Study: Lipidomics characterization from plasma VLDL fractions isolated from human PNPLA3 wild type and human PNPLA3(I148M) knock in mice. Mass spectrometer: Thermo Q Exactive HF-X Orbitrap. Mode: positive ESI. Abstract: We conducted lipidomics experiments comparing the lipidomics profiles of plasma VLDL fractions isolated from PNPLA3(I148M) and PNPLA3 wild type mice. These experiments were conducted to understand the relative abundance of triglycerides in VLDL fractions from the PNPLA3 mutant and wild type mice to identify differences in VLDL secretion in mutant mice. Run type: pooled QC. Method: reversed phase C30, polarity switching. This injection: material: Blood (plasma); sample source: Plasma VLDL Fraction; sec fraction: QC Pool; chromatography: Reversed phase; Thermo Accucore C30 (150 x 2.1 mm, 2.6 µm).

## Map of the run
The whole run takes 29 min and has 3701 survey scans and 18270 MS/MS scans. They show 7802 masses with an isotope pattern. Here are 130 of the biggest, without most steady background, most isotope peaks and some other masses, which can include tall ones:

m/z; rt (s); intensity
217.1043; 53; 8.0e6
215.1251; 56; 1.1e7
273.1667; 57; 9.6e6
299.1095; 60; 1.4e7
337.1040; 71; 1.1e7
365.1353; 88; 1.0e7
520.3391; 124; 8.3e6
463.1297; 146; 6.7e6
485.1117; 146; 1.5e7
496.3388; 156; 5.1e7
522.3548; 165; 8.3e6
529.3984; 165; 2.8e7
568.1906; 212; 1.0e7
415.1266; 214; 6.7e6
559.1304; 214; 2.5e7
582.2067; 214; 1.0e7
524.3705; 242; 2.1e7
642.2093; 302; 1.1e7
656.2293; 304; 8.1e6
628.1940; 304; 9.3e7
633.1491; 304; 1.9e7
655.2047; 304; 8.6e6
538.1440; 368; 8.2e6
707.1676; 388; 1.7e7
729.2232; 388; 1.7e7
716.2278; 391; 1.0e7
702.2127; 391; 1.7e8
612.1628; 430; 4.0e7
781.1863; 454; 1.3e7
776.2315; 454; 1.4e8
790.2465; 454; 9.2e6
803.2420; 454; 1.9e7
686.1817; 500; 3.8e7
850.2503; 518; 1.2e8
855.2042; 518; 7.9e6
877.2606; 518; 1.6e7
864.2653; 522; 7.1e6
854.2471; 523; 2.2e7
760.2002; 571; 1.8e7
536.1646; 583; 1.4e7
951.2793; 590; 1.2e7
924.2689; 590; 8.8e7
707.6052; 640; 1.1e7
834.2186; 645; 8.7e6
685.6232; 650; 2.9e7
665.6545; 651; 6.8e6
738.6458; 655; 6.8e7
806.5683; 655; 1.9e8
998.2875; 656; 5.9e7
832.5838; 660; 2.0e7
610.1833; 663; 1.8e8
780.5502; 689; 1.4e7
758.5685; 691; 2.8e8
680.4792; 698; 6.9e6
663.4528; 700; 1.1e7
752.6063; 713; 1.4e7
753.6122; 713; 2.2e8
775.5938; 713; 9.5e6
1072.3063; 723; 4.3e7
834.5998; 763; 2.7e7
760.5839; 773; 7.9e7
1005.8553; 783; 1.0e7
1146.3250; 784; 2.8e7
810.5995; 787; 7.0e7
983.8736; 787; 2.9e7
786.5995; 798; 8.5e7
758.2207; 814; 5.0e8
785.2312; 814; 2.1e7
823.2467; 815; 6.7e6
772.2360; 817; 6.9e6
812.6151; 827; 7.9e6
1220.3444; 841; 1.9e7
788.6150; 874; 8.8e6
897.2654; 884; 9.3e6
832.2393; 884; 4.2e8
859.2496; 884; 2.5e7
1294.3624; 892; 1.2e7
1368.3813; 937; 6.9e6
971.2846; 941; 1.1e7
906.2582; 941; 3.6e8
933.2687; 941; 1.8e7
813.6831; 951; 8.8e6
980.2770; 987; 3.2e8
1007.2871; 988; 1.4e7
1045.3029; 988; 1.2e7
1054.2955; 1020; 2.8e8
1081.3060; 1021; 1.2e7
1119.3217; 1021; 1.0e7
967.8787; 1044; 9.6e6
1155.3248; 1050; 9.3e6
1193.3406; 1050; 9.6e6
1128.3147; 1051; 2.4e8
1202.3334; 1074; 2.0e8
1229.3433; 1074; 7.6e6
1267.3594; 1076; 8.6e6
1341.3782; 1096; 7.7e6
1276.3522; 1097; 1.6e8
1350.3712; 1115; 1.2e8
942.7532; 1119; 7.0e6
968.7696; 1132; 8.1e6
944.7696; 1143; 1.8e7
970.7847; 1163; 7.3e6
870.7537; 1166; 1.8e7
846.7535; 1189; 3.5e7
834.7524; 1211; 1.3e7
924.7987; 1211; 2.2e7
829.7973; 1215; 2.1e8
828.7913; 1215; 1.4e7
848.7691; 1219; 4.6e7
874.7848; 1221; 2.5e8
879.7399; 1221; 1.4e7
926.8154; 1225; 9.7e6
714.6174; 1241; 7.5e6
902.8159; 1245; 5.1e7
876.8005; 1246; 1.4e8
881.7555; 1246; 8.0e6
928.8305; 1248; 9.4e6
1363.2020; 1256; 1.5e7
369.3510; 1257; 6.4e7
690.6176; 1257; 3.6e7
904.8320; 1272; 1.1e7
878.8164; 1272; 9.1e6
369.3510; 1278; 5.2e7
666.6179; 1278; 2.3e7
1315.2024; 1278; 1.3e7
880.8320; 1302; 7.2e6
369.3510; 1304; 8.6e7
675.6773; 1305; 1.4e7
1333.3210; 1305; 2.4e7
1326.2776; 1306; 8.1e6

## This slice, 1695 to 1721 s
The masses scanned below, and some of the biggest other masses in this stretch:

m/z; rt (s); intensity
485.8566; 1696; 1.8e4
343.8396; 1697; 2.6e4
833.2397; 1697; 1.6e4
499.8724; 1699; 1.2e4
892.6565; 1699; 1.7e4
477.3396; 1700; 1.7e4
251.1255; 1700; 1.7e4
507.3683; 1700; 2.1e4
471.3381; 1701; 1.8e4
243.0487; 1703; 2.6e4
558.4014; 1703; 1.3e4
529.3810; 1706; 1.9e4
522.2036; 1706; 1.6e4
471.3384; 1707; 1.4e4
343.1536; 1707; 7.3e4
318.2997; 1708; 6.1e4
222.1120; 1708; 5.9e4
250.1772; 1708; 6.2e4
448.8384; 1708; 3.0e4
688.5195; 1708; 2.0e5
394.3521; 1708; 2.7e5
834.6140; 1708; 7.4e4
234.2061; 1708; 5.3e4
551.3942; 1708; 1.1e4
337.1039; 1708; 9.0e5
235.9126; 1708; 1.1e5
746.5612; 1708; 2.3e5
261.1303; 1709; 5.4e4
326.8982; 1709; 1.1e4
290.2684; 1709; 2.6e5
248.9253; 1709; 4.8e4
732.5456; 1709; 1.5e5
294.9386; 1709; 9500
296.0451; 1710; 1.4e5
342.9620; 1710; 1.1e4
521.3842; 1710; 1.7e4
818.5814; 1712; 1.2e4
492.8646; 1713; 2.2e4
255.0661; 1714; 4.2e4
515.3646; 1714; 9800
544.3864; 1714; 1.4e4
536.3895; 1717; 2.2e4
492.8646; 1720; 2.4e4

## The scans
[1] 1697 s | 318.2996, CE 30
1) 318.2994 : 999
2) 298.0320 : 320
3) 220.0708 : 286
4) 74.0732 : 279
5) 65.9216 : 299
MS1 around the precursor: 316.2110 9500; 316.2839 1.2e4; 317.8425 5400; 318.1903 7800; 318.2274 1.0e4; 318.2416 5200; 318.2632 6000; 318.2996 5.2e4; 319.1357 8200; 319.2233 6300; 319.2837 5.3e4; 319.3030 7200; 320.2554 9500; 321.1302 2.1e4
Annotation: Ion formula probably C18H40NO3+. This scan alone may not settle the call.

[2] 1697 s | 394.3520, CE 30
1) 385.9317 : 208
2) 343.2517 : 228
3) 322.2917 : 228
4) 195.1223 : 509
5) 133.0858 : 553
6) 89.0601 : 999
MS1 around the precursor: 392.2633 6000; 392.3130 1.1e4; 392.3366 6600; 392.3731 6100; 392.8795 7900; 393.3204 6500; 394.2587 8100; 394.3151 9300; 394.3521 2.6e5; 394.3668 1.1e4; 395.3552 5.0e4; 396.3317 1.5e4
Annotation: Likely formula C21H44O5 ([M+NH4]+, ion C21H48NO5+). Confidence 0.94.
Peak formulas, by exact mass:
- 195.1223: C8H19O5+
Chance of each structure for C21H44O5 [M+NH4]+:
- 2-[2-[2-(2-tridecoxyethoxy)ethoxy]ethoxy]ethanol, CCCCCCCCCCCCCOCCOCCOCCOCCO (0.09)
- 2-[2-[2-(2-tridecan-7-yloxyethoxy)ethoxy]ethoxy]ethanol, CCCCCCC(CCCCCC)OCCOCCOCCOCCO (0.06)
- CCCCCCCCCCCC(C)OCCOCCOCCOCCO (in silico) (0.04)
- other (0.81)

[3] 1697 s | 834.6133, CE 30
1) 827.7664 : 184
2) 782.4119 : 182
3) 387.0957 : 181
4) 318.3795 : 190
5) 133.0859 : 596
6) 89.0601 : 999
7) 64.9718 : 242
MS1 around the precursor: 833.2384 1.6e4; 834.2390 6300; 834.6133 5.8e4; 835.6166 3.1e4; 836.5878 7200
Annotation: Small ions: 133.0859 C6H13O3+, 89.0601 C4H9O2+. Formula: undetermined. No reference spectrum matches.

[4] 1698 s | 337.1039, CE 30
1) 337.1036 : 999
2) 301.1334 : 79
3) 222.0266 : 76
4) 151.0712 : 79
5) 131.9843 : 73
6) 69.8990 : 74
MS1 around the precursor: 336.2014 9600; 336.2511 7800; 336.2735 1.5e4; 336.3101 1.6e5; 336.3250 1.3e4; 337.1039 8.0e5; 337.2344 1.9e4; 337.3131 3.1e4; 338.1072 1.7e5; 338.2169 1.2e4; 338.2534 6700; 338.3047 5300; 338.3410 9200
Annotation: Ion formula probably C18H18NaO5+. This ion alone may not settle the call.

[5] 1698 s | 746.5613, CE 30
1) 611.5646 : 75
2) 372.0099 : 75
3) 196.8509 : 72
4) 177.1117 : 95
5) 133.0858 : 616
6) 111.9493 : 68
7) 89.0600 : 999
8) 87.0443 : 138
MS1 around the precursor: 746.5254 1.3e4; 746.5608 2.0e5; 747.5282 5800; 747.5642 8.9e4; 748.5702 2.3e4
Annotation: Tentatively CCCCCCCCCCCCCOCCOCCOCCOCCOCCOCCOCCOCCOCCOCCOCCOCCO or a related isomer (C37H76O13, [M+NH4]+). Confidence 0.52.
Peak formulas, by exact mass:
- 87.0443: C4H7O2+
- 89.0600: C4H9O2+
- 133.0858: C6H13O3+
- 177.1117: C8H17O4+
Chance of each structure for C37H76O13 [M+NH4]+:
- CCCCCCCCCCCCCOCCOCCOCCOCCOCCOCCOCCOCCOCCOCCOCCOCCO (0.28)
- CC(C)CCCCCCCCCCOCCOCCOCCOCCOCCOCCOCCOCCOCCOCCOCCOCCO (0.04)
- other (0.68)

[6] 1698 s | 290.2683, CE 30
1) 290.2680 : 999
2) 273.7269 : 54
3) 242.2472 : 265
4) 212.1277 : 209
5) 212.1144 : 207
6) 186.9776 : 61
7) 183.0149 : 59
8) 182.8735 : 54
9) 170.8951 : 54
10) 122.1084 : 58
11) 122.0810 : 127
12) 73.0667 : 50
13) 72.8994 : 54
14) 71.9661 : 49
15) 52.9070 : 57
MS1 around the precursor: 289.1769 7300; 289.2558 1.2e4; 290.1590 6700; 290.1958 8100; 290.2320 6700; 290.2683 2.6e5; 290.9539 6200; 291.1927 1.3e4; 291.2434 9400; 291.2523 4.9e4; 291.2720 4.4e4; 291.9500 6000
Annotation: Ion formula probably C16H36NO3+.

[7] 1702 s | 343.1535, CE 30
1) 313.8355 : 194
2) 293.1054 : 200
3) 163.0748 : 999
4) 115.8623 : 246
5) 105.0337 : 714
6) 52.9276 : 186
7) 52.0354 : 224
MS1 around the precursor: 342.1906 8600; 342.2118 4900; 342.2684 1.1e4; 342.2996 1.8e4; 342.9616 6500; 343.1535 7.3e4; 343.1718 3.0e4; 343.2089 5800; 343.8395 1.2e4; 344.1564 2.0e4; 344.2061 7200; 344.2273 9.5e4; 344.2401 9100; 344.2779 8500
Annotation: [M+H]+ of C20H22O5; best candidate, uncertain: Di(propylene glycol) dibenzoate, CC(COCC(C)OC(=O)c1ccccc1)OC(=O)c1ccccc1. Confidence 0.51.
Peak formulas, by exact mass:
- 105.0337: C7H5O+
- 163.0748: C10H11O2+
Chance of each structure for C20H22O5 [M+H]+:
- Di(propylene glycol) dibenzoate, CC(COCC(C)OC(=O)c1ccccc1)OC(=O)c1ccccc1 (0.51)
- 2-(2-benzoyloxypropoxy)propyl benzoate, CC(COC(=O)c1ccccc1)OCC(C)OC(=O)c1ccccc1 (0.28)
- 3-(3-benzoyloxypropoxy)propyl benzoate, O=C(OCCCOCCCOC(=O)c1ccccc1)c1ccccc1 (0.12)
- 3-(2-benzoyloxypropoxy)propyl benzoate, CC(COCCCOC(=O)c1ccccc1)OC(=O)c1ccccc1 (0.03)
- other (0.06)

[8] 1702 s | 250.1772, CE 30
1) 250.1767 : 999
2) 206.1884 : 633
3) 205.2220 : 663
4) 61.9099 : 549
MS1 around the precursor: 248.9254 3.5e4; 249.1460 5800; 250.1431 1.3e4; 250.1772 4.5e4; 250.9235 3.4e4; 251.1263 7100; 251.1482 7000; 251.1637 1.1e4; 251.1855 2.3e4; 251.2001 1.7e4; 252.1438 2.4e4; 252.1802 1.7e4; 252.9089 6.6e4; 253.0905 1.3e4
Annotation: The ion is C13H25NNaO2+. This ion alone may not settle the call.

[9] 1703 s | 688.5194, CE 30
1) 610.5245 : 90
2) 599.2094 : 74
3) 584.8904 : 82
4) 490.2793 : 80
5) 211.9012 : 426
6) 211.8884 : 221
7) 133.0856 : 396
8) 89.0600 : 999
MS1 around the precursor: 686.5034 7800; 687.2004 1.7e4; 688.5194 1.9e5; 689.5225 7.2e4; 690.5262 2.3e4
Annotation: Ion formula probably C34H74NO12+. Confidence 0.69.
Peak formulas, by exact mass:
- 89.0600: C4H9O2+
- 133.0856: C6H13O3+
Chance of each structure for C34H70O12 [M+NH4]+:
- CCCCCCCCCCCCOCCOCCOCCOCCOCCOCCOCCOCCOCCOCCOCCO (0.16)
- CCCCCCCCCOCCOCCOCCOCCOCCOCCOCCOCCOCCOCCOCCOCCC (0.05)
- CCCCCCCOCCOCCOCCOCCOCCOCCOCCOCCOCCOCCOCCOCCCCC (0.04)
- CCCCCCOCCOCCOCCOCCOCCOCCOCCOCCOCCOCCOCCOCCCCCC (0.04)
- CCCCCCCCOCCOCCOCCOCCOCCOCCOCCOCCOCCOCCOCCOCCCC (0.03)
- other (0.68)

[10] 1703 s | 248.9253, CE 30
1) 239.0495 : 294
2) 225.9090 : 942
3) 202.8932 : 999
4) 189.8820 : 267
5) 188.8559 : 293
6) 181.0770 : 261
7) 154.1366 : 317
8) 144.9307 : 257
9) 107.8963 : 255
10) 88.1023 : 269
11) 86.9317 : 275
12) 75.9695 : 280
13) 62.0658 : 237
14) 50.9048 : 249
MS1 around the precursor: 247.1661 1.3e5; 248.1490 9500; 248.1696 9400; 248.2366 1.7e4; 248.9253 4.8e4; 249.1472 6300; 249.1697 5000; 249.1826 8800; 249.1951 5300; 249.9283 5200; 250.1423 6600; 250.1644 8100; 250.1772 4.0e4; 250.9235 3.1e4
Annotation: Reads as inorganic or metal-containing ion. Confidence 0.65.

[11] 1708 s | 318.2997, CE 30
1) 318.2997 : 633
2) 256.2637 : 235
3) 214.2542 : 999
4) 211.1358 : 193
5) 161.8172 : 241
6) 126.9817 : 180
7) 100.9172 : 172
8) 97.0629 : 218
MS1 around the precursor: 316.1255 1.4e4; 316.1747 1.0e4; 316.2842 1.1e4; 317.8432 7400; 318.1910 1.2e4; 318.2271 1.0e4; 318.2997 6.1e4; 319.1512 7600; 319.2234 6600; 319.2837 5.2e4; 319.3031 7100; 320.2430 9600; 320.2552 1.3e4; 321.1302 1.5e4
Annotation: Ion formula probably C18H40NO3+.

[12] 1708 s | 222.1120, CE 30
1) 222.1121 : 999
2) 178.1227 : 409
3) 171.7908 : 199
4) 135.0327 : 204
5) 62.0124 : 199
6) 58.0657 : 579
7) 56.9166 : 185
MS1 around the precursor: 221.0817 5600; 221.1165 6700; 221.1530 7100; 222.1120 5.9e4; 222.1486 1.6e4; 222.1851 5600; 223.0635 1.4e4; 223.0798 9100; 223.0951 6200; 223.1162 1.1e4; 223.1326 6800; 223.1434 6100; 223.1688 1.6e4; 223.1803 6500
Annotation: Ion formula probably C12H16NO3+. Confidence 0.65.
Peak formulas, by exact mass:
- 58.0657: C3H8N+
- 178.1227: C11H16NO+ loss of CO2
- 222.1121: C12H16NO3+ precursor

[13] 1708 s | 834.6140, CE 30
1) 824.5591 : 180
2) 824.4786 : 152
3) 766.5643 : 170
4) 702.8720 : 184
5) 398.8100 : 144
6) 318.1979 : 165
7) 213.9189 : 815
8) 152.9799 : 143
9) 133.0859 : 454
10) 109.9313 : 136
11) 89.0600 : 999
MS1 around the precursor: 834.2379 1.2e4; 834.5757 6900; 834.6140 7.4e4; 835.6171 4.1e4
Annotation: Small ions: 133.0859 C6H13O3+, 89.0600 C4H9O2+. Formula: undetermined. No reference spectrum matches.

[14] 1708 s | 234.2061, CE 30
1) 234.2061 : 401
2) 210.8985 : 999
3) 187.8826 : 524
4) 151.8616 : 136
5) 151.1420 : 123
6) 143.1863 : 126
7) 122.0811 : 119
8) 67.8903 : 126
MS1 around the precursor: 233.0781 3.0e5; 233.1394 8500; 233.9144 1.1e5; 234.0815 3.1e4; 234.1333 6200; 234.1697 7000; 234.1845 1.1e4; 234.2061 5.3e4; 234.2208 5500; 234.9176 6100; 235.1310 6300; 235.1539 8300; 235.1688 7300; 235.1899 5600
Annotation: Reads as inorganic or metal-containing ion. Confidence 0.80. The spectrum may be mixed.

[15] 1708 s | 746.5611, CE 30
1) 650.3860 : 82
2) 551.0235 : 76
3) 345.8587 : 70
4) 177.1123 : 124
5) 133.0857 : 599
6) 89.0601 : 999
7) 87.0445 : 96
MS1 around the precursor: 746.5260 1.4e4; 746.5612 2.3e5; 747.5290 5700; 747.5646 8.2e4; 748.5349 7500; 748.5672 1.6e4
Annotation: Tentatively CCCCCCCCCCCCCOCCOCCOCCOCCOCCOCCOCCOCCOCCOCCOCCOCCO or a related isomer (C37H76O13, [M+NH4]+). Confidence 0.52. Likely class: Organooxygen compounds.
Peak formulas, by exact mass:
- 87.0445: C4H7O2+
- 89.0601: C4H9O2+
- 133.0857: C6H13O3+
- 177.1123: C8H17O4+
Chance of each structure for C37H76O13 [M+NH4]+:
- CCCCCCCCCCCCCOCCOCCOCCOCCOCCOCCOCCOCCOCCOCCOCCOCCO (0.28)
- CC(C)CCCCCCCCCCOCCOCCOCCOCCOCCOCCOCCOCCOCCOCCOCCOCCO (0.04)
- other (0.68)

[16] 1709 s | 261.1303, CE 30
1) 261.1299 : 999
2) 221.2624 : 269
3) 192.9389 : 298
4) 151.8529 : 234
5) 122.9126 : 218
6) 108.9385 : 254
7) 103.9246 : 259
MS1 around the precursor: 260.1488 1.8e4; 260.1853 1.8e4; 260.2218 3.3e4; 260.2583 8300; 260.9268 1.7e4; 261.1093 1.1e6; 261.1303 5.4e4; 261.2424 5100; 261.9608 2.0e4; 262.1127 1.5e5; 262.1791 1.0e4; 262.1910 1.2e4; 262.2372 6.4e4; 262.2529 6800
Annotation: The ion is C10H22NaO6+. This ion alone may not settle the call. The spectrum may be mixed.

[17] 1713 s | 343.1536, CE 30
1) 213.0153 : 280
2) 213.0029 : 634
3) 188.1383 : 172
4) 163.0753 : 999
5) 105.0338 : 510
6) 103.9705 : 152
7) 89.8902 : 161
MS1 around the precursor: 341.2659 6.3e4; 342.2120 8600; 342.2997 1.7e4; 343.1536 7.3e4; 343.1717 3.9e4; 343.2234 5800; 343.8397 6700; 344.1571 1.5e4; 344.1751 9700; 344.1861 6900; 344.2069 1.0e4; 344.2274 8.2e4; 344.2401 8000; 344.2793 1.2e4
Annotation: [M+H]+ of C20H22O5; best candidate, uncertain: Di(propylene glycol) dibenzoate, CC(COCC(C)OC(=O)c1ccccc1)OC(=O)c1ccccc1. Confidence 0.51.
Peak formulas, by exact mass:
- 105.0338: C7H5O+
- 163.0753: C10H11O2+
Chance of each structure for C20H22O5 [M+H]+:
- Di(propylene glycol) dibenzoate, CC(COCC(C)OC(=O)c1ccccc1)OC(=O)c1ccccc1 (0.51)
- 2-(2-benzoyloxypropoxy)propyl benzoate, CC(COC(=O)c1ccccc1)OCC(C)OC(=O)c1ccccc1 (0.25)
- 3-(3-benzoyloxypropoxy)propyl benzoate, O=C(OCCCOCCCOC(=O)c1ccccc1)c1ccccc1 (0.09)
- 3-(2-benzoyloxypropoxy)propyl benzoate, CC(COCCCOC(=O)c1ccccc1)OC(=O)c1ccccc1 (0.04)
- other (0.11)

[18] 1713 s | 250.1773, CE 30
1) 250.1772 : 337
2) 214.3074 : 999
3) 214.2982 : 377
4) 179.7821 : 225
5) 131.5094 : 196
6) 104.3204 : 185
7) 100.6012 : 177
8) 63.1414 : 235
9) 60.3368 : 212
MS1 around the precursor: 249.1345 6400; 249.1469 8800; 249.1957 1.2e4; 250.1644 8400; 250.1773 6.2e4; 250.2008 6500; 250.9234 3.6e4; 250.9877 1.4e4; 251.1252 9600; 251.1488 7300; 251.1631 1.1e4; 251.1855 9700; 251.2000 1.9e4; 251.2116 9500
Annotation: The ion is C13H25NNaO2+. This ion alone may not settle the call. Some main peaks are unassigned, so the spectrum may be mixed.

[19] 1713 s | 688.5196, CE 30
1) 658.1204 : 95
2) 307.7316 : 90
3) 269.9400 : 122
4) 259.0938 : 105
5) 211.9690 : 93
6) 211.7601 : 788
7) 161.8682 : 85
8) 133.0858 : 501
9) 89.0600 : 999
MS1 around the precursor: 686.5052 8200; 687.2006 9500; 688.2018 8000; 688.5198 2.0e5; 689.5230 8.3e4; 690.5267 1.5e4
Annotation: Ion formula probably C34H74NO12+. Confidence 0.69.
Peak formulas, by exact mass:
- 89.0600: C4H9O2+
- 133.0858: C6H13O3+
Chance of each structure for C34H70O12 [M+NH4]+:
- CCCCCCCCCCCCOCCOCCOCCOCCOCCOCCOCCOCCOCCOCCOCCO (0.16)
- CCCCCCCOCCOCCOCCOCCOCCOCCOCCOCCOCCOCCOCCOCCCCC (0.05)
- CCCCCCOCCOCCOCCOCCOCCOCCOCCOCCOCCOCCOCCOCCCCCC (0.05)
- CCCCCCCCCOCCOCCOCCOCCOCCOCCOCCOCCOCCOCCOCCOCCC (0.04)
- CCCCCCCCOCCOCCOCCOCCOCCOCCOCCOCCOCCOCCOCCOCCCC (0.04)
- other (0.66)

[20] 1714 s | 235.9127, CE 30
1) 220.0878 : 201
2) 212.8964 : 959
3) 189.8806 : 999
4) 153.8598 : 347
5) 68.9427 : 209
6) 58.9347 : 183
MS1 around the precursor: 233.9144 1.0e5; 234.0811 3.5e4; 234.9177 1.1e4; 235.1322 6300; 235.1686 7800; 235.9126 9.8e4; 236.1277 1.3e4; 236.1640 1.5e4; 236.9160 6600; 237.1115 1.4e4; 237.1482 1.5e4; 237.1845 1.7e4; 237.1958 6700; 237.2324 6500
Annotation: Reads as inorganic or metal-containing ion. Confidence 0.80.

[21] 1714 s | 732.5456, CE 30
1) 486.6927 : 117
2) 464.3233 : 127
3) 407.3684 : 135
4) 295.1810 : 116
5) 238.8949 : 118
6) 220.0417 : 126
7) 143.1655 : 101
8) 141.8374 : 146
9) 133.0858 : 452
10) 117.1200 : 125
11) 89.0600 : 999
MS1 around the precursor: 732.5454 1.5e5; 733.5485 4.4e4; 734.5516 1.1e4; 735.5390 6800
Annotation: Likely formula C36H74O13 ([M+NH4]+, ion C36H78NO13+). Confidence 0.75.
Peak formulas, by exact mass:
- 89.0600: C4H9O2+
- 133.0858: C6H13O3+
Chance of each structure for C36H74O13 [M+NH4]+:
- CCCCCCCCCCCCOCCOCCOCCOCCOCCOCCOCCOCCOCCOCCOCCOCCO (0.35)
- other (0.65)

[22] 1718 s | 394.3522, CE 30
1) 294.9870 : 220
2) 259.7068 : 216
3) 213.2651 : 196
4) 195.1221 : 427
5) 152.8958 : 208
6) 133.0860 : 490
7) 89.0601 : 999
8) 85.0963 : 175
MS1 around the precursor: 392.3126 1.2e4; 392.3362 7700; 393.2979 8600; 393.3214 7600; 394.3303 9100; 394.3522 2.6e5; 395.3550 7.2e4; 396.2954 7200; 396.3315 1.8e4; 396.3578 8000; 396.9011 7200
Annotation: Likely formula C21H44O5 ([M+NH4]+, ion C21H48NO5+). Confidence 0.91. Likely class: Organooxygen compounds.
Peak formulas, by exact mass:
- 195.1221: C8H19O5+
Chance of each structure for C21H44O5 [M+NH4]+:
- 2-[2-[2-(2-tridecoxyethoxy)ethoxy]ethoxy]ethanol, CCCCCCCCCCCCCOCCOCCOCCOCCO (0.08)
- 2-[2-[2-(2-tridecan-7-yloxyethoxy)ethoxy]ethoxy]ethanol, CCCCCCC(CCCCCC)OCCOCCOCCOCCO (0.06)
- CCCCCCCCCCCC(C)OCCOCCOCCOCCO (in silico) (0.04)
- other (0.82)

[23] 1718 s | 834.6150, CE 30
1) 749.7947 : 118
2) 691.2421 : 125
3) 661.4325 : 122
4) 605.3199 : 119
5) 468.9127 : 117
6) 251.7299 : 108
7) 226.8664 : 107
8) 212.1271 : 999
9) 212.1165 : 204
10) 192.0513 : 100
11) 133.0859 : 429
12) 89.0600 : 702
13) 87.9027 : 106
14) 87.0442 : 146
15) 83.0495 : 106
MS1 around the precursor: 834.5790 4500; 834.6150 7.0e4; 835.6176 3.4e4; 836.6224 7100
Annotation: Small ions: 133.0859 C6H13O3+, 89.0600 C4H9O2+, 87.0442 C4H7O2+, 83.0495 C5H7O+. Formula: undetermined. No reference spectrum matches.

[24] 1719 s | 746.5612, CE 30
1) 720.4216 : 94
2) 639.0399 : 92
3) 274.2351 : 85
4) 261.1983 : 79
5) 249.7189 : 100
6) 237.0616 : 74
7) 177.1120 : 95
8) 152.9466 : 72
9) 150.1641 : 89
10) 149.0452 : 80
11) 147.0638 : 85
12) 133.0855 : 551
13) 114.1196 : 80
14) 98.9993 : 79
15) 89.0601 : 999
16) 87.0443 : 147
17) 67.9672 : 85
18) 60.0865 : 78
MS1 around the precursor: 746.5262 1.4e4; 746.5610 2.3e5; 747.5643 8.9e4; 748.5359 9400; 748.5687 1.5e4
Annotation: Ion formula probably C37H80NO13+. The call may need more than this one scan. Confidence 0.72.
Peak formulas, by exact mass:
- 87.0443: C4H7O2+
- 89.0601: C4H9O2+
- 133.0855: C6H13O3+
- 149.0452: C5H9O5+
- 177.1120: C8H17O4+
- 237.0616: C8H13O8+
Chance of each structure for C37H76O13 [M+NH4]+:
- CCCCCCCCCCCCCOCCOCCOCCOCCOCCOCCOCCOCCOCCOCCOCCOCCO (0.20)
- other (0.80)

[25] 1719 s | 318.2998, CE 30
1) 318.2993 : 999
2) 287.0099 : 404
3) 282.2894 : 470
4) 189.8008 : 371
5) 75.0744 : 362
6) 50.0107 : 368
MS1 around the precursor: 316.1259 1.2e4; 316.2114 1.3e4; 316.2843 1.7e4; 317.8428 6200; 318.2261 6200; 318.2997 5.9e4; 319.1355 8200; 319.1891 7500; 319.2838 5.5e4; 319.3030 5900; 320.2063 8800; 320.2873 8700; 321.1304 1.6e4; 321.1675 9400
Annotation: Ion formula probably C18H40NO3+. This scan alone may not settle the call. Some main peaks are unassigned, so the spectrum may be mixed.

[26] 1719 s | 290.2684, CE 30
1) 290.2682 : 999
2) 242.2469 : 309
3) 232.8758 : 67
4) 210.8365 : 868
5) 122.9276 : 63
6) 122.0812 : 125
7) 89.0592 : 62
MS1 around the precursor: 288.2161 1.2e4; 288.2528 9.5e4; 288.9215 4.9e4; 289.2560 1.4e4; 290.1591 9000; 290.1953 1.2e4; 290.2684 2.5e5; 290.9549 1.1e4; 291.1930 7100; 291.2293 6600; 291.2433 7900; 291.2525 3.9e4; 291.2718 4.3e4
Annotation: Ion formula probably C16H36NO3+.

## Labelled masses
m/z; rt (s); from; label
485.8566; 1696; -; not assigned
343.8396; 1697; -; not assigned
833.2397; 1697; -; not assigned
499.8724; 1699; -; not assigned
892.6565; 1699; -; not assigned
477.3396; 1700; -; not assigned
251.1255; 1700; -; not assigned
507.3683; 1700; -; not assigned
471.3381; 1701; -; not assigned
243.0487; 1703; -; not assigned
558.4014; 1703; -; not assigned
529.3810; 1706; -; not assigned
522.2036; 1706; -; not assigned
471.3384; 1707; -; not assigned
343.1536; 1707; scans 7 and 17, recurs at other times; tentatively Di(propylene glycol) dibenzoate, C20H22O5 [M+H]+, usually a lab contaminant (perhaps background, or a peak's tail)
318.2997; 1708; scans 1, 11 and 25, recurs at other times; tentatively C18H40NO3+ (perhaps background, or a peak's tail)
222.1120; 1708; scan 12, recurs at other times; tentatively C12H16NO3+ (perhaps background, or a peak's tail)
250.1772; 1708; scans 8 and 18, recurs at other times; probably C13H25NNaO2+ (perhaps background, or a peak's tail)
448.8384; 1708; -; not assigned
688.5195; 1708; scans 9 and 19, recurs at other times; tentatively C34H74NO12+ (perhaps background, or a peak's tail)
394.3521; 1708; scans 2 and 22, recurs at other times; probably C21H44O5 [M+NH4]+ (perhaps background, or a peak's tail)
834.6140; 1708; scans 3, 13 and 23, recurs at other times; not assigned (perhaps background, or a peak's tail)
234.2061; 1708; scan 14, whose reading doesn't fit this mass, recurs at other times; not assigned (perhaps background, or a peak's tail)
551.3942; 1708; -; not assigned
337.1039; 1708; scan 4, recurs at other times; tentatively C18H18NaO5+ (perhaps background, or a peak's tail)
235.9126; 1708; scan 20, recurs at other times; probably an inorganic or metal-containing ion (perhaps background, or a peak's tail)
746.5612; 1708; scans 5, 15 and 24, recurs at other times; tentatively CCCCCCCCCCCCCOCCOCCOCCOCCOCCOCCOCCOCCOCCOCCOCCOCCO or an isomer, C37H76O13 [M+NH4]+, usually a lab contaminant (perhaps background, or a peak's tail)
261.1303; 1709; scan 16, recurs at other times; probably C10H22NaO6+ (the spectrum may be mixed) (perhaps background, or a peak's tail)
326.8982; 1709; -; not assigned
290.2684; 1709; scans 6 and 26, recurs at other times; tentatively C16H36NO3+ (perhaps background, or a peak's tail)
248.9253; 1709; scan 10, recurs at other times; probably an inorganic or metal-containing ion (perhaps background, or a peak's tail)
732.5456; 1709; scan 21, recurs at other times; probably C36H74O13 [M+NH4]+ (perhaps background, or a peak's tail)
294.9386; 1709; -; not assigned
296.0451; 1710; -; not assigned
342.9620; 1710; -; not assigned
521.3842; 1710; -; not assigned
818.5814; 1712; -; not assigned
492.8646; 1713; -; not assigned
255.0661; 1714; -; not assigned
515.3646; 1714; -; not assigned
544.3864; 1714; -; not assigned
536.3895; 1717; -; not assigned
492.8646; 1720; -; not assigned